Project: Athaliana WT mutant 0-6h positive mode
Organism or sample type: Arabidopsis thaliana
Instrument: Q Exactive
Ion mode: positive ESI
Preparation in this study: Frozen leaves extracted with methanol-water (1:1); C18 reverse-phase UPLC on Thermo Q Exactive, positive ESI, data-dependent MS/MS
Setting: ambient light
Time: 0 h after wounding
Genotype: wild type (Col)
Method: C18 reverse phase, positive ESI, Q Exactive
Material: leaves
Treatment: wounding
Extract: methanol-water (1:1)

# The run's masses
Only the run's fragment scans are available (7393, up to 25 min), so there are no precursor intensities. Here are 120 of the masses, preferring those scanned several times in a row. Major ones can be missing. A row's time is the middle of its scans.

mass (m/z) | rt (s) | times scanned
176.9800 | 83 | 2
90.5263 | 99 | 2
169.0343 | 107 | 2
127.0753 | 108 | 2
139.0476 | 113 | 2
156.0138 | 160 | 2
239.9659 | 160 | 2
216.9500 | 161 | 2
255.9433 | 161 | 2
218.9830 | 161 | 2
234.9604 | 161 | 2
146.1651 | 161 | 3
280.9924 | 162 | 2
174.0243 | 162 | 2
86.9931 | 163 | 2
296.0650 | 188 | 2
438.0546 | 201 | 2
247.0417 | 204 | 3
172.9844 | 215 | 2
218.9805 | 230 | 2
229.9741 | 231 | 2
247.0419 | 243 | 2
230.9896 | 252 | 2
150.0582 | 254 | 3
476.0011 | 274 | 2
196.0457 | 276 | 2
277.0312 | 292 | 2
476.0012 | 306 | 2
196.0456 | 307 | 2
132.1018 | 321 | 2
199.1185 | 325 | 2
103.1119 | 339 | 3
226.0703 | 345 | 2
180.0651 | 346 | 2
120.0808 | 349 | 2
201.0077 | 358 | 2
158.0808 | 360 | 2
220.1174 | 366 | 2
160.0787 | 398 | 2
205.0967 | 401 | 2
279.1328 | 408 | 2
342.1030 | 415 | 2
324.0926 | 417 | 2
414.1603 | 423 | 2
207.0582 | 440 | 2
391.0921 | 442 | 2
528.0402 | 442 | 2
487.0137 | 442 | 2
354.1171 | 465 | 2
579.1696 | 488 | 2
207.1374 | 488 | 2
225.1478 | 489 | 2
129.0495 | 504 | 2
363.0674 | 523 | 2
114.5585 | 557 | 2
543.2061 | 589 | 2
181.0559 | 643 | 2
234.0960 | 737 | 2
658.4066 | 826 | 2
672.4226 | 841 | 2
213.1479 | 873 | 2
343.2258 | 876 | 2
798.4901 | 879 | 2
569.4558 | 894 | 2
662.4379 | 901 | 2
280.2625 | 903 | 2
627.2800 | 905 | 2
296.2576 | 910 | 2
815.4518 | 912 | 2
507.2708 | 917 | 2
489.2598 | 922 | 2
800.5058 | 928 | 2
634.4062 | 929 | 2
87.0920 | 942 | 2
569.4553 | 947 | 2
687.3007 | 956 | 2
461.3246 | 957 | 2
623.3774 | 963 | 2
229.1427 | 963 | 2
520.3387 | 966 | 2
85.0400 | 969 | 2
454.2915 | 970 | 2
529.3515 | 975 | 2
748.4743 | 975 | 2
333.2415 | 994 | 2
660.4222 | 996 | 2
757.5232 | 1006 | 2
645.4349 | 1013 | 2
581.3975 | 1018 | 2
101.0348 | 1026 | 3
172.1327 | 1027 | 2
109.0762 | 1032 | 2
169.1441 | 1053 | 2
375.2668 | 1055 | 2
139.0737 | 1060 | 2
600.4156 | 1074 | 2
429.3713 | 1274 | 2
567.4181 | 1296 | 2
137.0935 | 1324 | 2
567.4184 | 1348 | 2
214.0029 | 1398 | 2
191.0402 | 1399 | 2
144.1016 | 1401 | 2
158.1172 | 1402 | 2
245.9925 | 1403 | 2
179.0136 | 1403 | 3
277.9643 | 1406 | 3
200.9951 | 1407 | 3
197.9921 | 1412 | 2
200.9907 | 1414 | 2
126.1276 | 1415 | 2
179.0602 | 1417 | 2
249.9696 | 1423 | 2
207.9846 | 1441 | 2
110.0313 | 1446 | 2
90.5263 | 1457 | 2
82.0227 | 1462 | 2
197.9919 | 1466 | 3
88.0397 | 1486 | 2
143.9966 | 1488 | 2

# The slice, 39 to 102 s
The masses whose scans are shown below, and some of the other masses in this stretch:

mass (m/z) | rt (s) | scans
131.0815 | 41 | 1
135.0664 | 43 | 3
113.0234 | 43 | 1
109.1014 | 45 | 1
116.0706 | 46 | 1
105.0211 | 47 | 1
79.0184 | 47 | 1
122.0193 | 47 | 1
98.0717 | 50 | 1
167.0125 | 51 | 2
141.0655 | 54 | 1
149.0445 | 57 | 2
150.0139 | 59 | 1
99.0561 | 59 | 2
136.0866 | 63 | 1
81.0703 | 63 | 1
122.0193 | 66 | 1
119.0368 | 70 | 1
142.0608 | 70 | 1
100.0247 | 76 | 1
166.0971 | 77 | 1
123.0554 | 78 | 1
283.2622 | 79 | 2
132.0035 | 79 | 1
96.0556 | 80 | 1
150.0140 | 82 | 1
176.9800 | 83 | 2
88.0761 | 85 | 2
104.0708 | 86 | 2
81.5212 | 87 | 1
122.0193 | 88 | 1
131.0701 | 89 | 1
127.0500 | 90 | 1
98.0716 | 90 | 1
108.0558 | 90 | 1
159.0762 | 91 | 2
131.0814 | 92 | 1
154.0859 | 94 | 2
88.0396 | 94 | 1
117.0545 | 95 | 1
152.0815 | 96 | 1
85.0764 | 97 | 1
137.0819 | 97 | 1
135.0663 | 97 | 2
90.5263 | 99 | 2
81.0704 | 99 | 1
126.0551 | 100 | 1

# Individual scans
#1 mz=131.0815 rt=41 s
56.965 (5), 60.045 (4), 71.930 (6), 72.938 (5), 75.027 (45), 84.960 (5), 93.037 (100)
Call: Tentative composition C5H11N2O2+. Another ion of the same compound would help confirm this. Some main peaks are unassigned, so the spectrum may be mixed.

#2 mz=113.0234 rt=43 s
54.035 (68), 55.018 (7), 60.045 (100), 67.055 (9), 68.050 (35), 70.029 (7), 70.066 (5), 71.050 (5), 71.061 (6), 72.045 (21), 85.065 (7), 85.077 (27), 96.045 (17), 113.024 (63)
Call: Tentative composition C5H5O3+. This spectrum alone may not be enough to confirm it. Some main peaks are unassigned, so the spectrum may be mixed.

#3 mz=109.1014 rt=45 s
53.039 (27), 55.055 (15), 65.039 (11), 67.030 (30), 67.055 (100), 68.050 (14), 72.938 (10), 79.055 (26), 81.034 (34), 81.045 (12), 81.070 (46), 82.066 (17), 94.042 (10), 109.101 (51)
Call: Ion formula C8H13+; adduct and structure open.
Peaks: 53.039 C4H5+ (loss of C4H8) | 55.055 C4H7+ (loss of C4H6) | 65.039 C5H5+ (loss of C3H8) | 67.055 C5H7+ (loss of C3H6) | 79.055 C6H7+ (loss of C2H6) | 81.070 C6H9+ (loss of C2H4) | 109.101 C8H13+ precursor

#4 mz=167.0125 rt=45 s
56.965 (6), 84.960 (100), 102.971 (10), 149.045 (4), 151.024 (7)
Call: Likely inorganic or metal-containing ion.

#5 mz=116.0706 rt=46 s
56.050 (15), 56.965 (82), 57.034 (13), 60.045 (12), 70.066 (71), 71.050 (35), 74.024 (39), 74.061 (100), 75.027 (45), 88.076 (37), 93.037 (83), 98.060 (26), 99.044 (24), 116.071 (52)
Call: Likely formula C5H9NO2 ([M+H]+, ion C5H10NO2+).
Possible structures for C5H9NO2 [M+H]+ (probability): Allylglycine, C=CCC(N)C(=O)O 11% | Proline, O=C(O)C1CCCN1 8% | 3-amino-5-methyloxolan-2-one, CC1CC(N)C(=O)O1 4% | other 77%
Peaks: 56.050 C3H6N+ (loss of C2H4O2) | 57.034 C3H5O+ (loss of C2H5NO) | 60.045 C2H6NO+ (loss of C3H4O) | 70.066 C4H8N+ (loss of CH2O2) | 71.050 C4H7O+ (loss of CH3NO) | 74.024 C2H4NO2+ (loss of C3H6) | 74.061 C3H8NO+ (loss of C2H2O) | 88.076 C4H10NO+ (loss of CO) | 98.060 C5H8NO+ (loss of H2O) | 99.044 C5H7O2+ (loss of NH3) | 116.071 C5H10NO2+ precursor

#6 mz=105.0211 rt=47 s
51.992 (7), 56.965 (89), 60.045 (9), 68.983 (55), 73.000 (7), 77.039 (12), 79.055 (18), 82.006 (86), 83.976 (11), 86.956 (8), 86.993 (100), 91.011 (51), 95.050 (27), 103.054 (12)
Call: Not annotated.

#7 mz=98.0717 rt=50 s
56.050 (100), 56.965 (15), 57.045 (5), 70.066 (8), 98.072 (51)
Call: Likely formula C4H7N3 ([M+H]+, ion C4H8N3+).
Peaks: 56.050 C3H6N+ (loss of CH2N2) | 57.045 C2H5N2+ (loss of C2H3N) | 98.072 C4H8N3+ precursor

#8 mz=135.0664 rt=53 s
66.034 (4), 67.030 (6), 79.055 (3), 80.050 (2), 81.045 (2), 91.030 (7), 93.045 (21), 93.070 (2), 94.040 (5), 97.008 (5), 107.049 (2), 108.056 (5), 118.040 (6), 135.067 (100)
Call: Likely formula C6H6N4 ([M+H]+, ion C6H7N4+). Likely class: Diazines.
Possible structures for C6H6N4 [M+H]+ (probability): 2-amino-4-methylpyrimidine-5-carbonitrile, Cc1nc(N)ncc1C#N 18% | other 82%
Peaks: 66.034 C4H4N+ (loss of C2H3N3) | 67.030 C3H3N2+ (loss of C3H4N2) | 80.050 C5H6N+ (loss of CHN3) | 81.045 C4H5N2+ (loss of C2H2N2) | 91.030 C5H3N2+ (loss of CH4N2) | 93.045 C5H5N2+ (loss of CH2N2) | 94.040 C4H4N3+ (loss of C2H3N) | 108.056 C5H6N3+ (loss of HCN) | 118.040 C6H4N3+ (loss of NH3) | 135.067 C6H7N4+ precursor

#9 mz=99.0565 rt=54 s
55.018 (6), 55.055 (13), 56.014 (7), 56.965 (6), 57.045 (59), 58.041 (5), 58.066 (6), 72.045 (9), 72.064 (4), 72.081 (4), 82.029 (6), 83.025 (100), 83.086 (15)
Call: Precursor loses C2H2O to 57.045. Small ions: 83.025 C3H3N2O+, 82.029 C4H4NO+, 72.045 C3H6NO+, 57.045 C2H5N2+, 56.014 C2H2NO+, 55.055 C4H7+, 55.018 C3H3O+.

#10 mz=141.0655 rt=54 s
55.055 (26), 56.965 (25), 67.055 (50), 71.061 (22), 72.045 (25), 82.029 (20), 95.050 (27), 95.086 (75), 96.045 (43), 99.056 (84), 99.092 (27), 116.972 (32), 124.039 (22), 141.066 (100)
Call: Ion formula C6H9N2O2+; adduct and structure open.
Peaks: 55.055 C4H7+ (loss of C2H2N2O2) | 67.055 C5H7+ (loss of CH2N2O2) | 71.061 C3H7N2+ (loss of C3H2O2) | 72.045 C3H6NO+ (loss of C3H3NO) | 82.029 C4H4NO+ (loss of C2H5NO) | 96.045 C5H6NO+ (loss of CH3NO) | 99.056 C4H7N2O+ (loss of C2H2O) | 124.039 C6H6NO2+ (loss of NH3) | 141.066 C6H9N2O2+ precursor

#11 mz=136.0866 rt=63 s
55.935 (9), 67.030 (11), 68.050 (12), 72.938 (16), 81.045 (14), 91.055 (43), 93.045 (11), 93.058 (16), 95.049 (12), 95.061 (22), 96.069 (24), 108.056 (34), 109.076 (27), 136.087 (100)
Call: Ion formula C7H10N3+; adduct and structure open.
Peaks: 67.030 C3H3N2+ (loss of C4H7N) | 68.050 C4H6N+ (loss of C3H4N2) | 81.045 C4H5N2+ (loss of C3H5N) | 93.045 C5H5N2+ (loss of C2H5N) | 93.058 C6H7N+• | 95.061 C5H7N2+ (loss of C2H3N) | 108.056 C5H6N3+ (loss of C2H4) | 109.076 C6H9N2+ (loss of HCN) | 136.087 C7H10N3+ precursor

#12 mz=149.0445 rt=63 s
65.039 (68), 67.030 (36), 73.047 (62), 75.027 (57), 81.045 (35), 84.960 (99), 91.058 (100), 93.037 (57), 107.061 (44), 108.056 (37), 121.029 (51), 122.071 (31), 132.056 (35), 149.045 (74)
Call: The ion at 75.027 would be the monomer if this is a proton-bound dimer. Small ions: 81.045 C4H5N2+, 67.030 C3H3N2+, 65.039 C5H5+.

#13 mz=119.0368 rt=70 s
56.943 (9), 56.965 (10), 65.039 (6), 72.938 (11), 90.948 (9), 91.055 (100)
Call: Small ions: 65.039 C5H5+.

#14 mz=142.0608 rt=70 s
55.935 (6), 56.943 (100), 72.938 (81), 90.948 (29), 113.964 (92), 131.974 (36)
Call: Likely inorganic or metal-containing ion.

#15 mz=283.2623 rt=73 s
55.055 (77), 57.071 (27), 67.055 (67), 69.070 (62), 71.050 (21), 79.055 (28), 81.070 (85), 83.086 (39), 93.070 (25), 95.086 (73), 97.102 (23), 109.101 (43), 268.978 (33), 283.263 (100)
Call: Likely formula C18H34O2 ([M+H]+, ion C18H35O2+).
Peaks: 55.055 C4H7+ | 57.071 C4H9+ | 67.055 C5H7+ | 69.070 C5H9+ | 71.050 C4H7O+ | 79.055 C6H7+ | 81.070 C6H9+ | 83.086 C6H11+ | 93.070 C7H9+ | 95.086 C7H11+ | 97.102 C7H13+ | 109.101 C8H13+ | 283.263 C18H35O2+ precursor

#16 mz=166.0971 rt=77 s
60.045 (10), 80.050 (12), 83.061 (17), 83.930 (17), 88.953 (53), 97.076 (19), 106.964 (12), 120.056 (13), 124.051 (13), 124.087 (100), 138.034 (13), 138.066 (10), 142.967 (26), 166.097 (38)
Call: Likely formula C8H11N3O ([M+H]+, ion C8H12N3O+).
Peaks: 60.045 C2H6NO+ | 80.050 C5H6N+ (loss of C3H6N2O) | 83.061 C4H7N2+ (loss of C4H5NO) | 97.076 C5H9N2+ (loss of C3H3NO) | 120.056 C6H6N3+ (loss of C2H6O) | 124.051 C5H6N3O+ (loss of C3H6) | 124.087 C6H10N3+ (loss of C2H2O) | 138.066 C6H8N3O+ (loss of C2H4) | 166.097 C8H12N3O+ precursor

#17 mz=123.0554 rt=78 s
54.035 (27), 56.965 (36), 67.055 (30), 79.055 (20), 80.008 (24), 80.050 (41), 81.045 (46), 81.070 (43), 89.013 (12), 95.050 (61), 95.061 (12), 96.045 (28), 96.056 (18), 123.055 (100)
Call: Tentative composition C6H7N2O+.

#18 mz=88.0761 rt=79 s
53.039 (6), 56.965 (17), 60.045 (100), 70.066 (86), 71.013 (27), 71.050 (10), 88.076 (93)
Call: Likely formula C4H9NO ([M+H]+, ion C4H10NO+).
Possible structures for C4H9NO [M+H]+ (probability): N-ethylacetamide, CCNC(C)=O 41% | 3-methylazetidin-2-ol, CC1CNC1O 6% | 1-methylazetidin-2-ol, CN1CCC1O 6% | 2-methylazetidin-2-ol, CC1(O)CCN1 4% | other 43%
Peaks: 53.039 C4H5+ (loss of H2O + NH3) | 60.045 C2H6NO+ (loss of C2H4) | 70.066 C4H8N+ (loss of H2O) | 71.050 C4H7O+ (loss of NH3) | 88.076 C4H10NO+ precursor

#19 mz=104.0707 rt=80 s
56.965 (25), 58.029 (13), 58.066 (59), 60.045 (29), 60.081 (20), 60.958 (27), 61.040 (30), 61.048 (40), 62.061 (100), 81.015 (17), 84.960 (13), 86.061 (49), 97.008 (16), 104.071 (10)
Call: Likely formula C4H9NO2 ([M+H]+, ion C4H10NO2+).
Peaks: 58.029 C2H4NO+ (loss of C2H6O) | 58.066 C3H8N+ (loss of CH2O2) | 60.045 C2H6NO+ (loss of C2H4O) | 60.081 C3H10N+ (loss of CO2) | 62.061 C2H8NO+ (loss of C2H2O) | 86.061 C4H8NO+ (loss of H2O) | 104.071 C4H10NO2+ precursor

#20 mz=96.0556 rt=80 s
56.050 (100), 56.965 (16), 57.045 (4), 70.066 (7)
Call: Ranked ion formulas (unconfirmed): C4H6N3+, score 0.34.

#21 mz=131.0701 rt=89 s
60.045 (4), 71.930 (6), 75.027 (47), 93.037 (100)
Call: Tentative composition C6H11O3+. Some main peaks are unassigned, so the spectrum may be mixed.

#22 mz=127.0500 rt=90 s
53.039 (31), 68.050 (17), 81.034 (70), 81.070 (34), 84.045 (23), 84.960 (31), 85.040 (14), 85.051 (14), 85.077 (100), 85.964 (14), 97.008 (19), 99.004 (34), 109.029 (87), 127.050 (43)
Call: Likely formula C5H6N2O2 ([M+H]+, ion C5H7N2O2+).

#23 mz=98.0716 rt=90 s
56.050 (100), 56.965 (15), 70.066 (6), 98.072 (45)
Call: Likely formula C4H7N3 ([M+H]+, ion C4H8N3+).
Peaks: 56.050 C3H6N+ (loss of CH2N2) | 98.072 C4H8N3+ precursor

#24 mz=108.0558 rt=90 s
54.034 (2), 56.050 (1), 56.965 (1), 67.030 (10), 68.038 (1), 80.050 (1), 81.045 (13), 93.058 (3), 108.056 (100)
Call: Ion formula C5H6N3+; adduct and structure open.
Peaks: 54.034 C3H4N+ (loss of C2H2N2) | 67.030 C3H3N2+ (loss of C2H3N) | 81.045 C4H5N2+ (loss of HCN) | 108.056 C5H6N3+ precursor

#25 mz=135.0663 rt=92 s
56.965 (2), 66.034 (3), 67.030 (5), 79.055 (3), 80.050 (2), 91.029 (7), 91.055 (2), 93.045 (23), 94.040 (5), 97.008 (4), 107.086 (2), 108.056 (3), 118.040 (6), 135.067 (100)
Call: Ion formula C6H7N4+; adduct and structure open. Likely class: Diazines.
Peaks: 66.034 C4H4N+ (loss of C2H3N3) | 67.030 C3H3N2+ (loss of C3H4N2) | 80.050 C5H6N+ (loss of CHN3) | 91.029 C5H3N2+ (loss of CH4N2) | 93.045 C5H5N2+ (loss of CH2N2) | 94.040 C4H4N3+ (loss of C2H3N) | 108.056 C5H6N3+ (loss of HCN) | 118.040 C6H4N3+ (loss of NH3) | 135.067 C6H7N4+ precursor

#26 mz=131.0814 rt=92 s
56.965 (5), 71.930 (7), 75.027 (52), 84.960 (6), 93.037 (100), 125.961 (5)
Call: Tentative composition C5H11N2O2+. Another ion of the same compound would help confirm this. Some main peaks are unassigned, so the spectrum may be mixed.

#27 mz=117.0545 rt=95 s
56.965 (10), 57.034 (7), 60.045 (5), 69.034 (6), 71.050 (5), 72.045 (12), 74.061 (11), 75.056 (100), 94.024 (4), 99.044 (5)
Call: Tentative composition C5H9O3+. Some main peaks are unassigned, so the spectrum may be mixed.

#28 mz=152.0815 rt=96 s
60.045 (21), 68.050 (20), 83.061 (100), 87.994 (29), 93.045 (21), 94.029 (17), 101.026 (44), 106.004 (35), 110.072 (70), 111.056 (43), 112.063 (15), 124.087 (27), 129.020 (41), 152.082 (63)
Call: Tentative composition C7H10N3O+.
Peaks: 60.045 C2H6NO+ (loss of C5H4N2) | 68.050 C4H6N+ (loss of C3H4N2O) | 83.061 C4H7N2+ (loss of C3H3NO) | 93.045 C5H5N2+ (loss of C2H5NO) | 94.029 C5H4NO+ (loss of C2H6N2) | 110.072 C5H8N3+ (loss of C2H2O) | 111.056 C5H7N2O+ (loss of C2H3N) | 124.087 C6H10N3+ (loss of CO) | 152.082 C7H10N3O+ precursor

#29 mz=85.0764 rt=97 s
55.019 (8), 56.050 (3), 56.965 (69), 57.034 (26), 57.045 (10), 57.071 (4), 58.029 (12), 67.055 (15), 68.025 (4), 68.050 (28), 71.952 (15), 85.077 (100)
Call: Tentative composition C4H9N2+.

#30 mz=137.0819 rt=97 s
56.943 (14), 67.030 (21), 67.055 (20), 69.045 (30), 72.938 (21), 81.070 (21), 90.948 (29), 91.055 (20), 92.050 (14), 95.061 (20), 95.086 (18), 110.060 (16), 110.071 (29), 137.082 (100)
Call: Ion formula C6H9N4+; adduct and structure open.

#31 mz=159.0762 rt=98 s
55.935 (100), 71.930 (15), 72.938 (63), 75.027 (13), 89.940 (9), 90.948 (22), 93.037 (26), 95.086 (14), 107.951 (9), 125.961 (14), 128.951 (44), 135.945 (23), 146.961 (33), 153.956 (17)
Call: Ion formula C6H11N2O3+; adduct and structure open. Another ion of the same compound would help confirm this. Some main peaks are unassigned, so the spectrum may be mixed.

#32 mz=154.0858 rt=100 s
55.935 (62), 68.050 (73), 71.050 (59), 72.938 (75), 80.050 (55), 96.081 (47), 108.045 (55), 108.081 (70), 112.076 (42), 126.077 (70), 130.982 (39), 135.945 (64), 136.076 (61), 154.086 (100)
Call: Likely formula C8H11NO2 ([M+H]+, ion C8H12NO2+).

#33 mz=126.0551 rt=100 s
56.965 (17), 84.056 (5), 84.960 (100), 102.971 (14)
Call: Ion formula C6H8NO2+; adduct and structure open. Some main peaks are unassigned, so the spectrum may be mixed.

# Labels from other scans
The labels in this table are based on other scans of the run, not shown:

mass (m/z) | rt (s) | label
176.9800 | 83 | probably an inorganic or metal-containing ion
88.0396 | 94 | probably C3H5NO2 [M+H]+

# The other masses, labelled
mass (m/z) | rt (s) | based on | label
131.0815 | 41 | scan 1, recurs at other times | tentatively C5H11N2O2+ (the spectrum may be mixed) (perhaps background, or a peak's tail)
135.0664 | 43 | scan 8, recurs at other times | probably C6H6N4 [M+H]+ (perhaps background, or a peak's tail)
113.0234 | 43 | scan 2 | tentatively C5H5O3+ (the spectrum may be mixed)
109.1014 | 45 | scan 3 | C8H13+
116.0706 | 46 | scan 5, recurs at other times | probably C5H9NO2 [M+H]+ (perhaps background, or a peak's tail)
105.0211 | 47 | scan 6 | not assigned
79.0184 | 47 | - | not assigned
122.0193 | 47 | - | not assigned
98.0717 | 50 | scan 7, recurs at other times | probably C4H7N3 [M+H]+ (perhaps background, or a peak's tail)
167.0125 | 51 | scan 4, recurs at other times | probably an inorganic or metal-containing ion (perhaps background, or a peak's tail)
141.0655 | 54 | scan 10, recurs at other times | C6H9N2O2+ (perhaps background, or a peak's tail)
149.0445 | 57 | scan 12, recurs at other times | not assigned (perhaps background, or a peak's tail)
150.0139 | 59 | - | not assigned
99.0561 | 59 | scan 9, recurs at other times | not assigned (perhaps background, or a peak's tail)
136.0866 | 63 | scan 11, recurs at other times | C7H10N3+ (perhaps background, or a peak's tail)
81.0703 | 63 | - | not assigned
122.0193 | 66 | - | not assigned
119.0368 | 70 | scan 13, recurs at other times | not assigned (perhaps background, or a peak's tail)
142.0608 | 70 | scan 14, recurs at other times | probably an inorganic or metal-containing ion (perhaps background, or a peak's tail)
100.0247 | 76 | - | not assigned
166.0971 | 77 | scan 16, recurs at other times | probably C8H11N3O [M+H]+ (perhaps background, or a peak's tail)
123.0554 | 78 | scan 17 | tentatively C6H7N2O+
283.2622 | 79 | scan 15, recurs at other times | probably C18H34O2 [M+H]+ (perhaps background, or a peak's tail)
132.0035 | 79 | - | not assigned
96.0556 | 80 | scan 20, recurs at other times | not assigned (perhaps background, or a peak's tail)
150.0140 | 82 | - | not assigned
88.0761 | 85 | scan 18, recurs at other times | probably C4H9NO [M+H]+ (perhaps background, or a peak's tail)
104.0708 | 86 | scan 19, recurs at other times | probably C4H9NO2 [M+H]+ (perhaps background, or a peak's tail)
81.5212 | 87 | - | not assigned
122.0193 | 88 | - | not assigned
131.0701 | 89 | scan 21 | tentatively C6H11O3+ (the spectrum may be mixed)
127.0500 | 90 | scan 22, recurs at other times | probably C5H6N2O2 [M+H]+ (perhaps background, or a peak's tail)
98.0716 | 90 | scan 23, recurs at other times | probably C4H7N3 [M+H]+ (perhaps background, or a peak's tail)
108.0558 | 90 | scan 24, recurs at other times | C5H6N3+ (perhaps background, or a peak's tail)
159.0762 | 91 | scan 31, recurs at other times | probably C6H11N2O3+ (the spectrum may be mixed) (perhaps background, or a peak's tail)
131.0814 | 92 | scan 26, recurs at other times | tentatively C5H11N2O2+ (the spectrum may be mixed) (perhaps background, or a peak's tail)
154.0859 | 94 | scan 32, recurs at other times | probably C8H11NO2 [M+H]+ (perhaps background, or a peak's tail)
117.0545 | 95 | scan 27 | tentatively C5H9O3+ (the spectrum may be mixed)
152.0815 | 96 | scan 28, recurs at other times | tentatively C7H10N3O+ (perhaps background, or a peak's tail)
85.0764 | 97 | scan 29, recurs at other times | tentatively C4H9N2+ (perhaps background, or a peak's tail)
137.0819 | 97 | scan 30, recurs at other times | probably C6H9N4+ (perhaps background, or a peak's tail)
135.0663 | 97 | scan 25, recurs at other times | C6H7N4+ (perhaps background, or a peak's tail)
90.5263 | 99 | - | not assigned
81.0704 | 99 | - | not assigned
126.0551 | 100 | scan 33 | probably C6H8NO2+ (the spectrum may be mixed)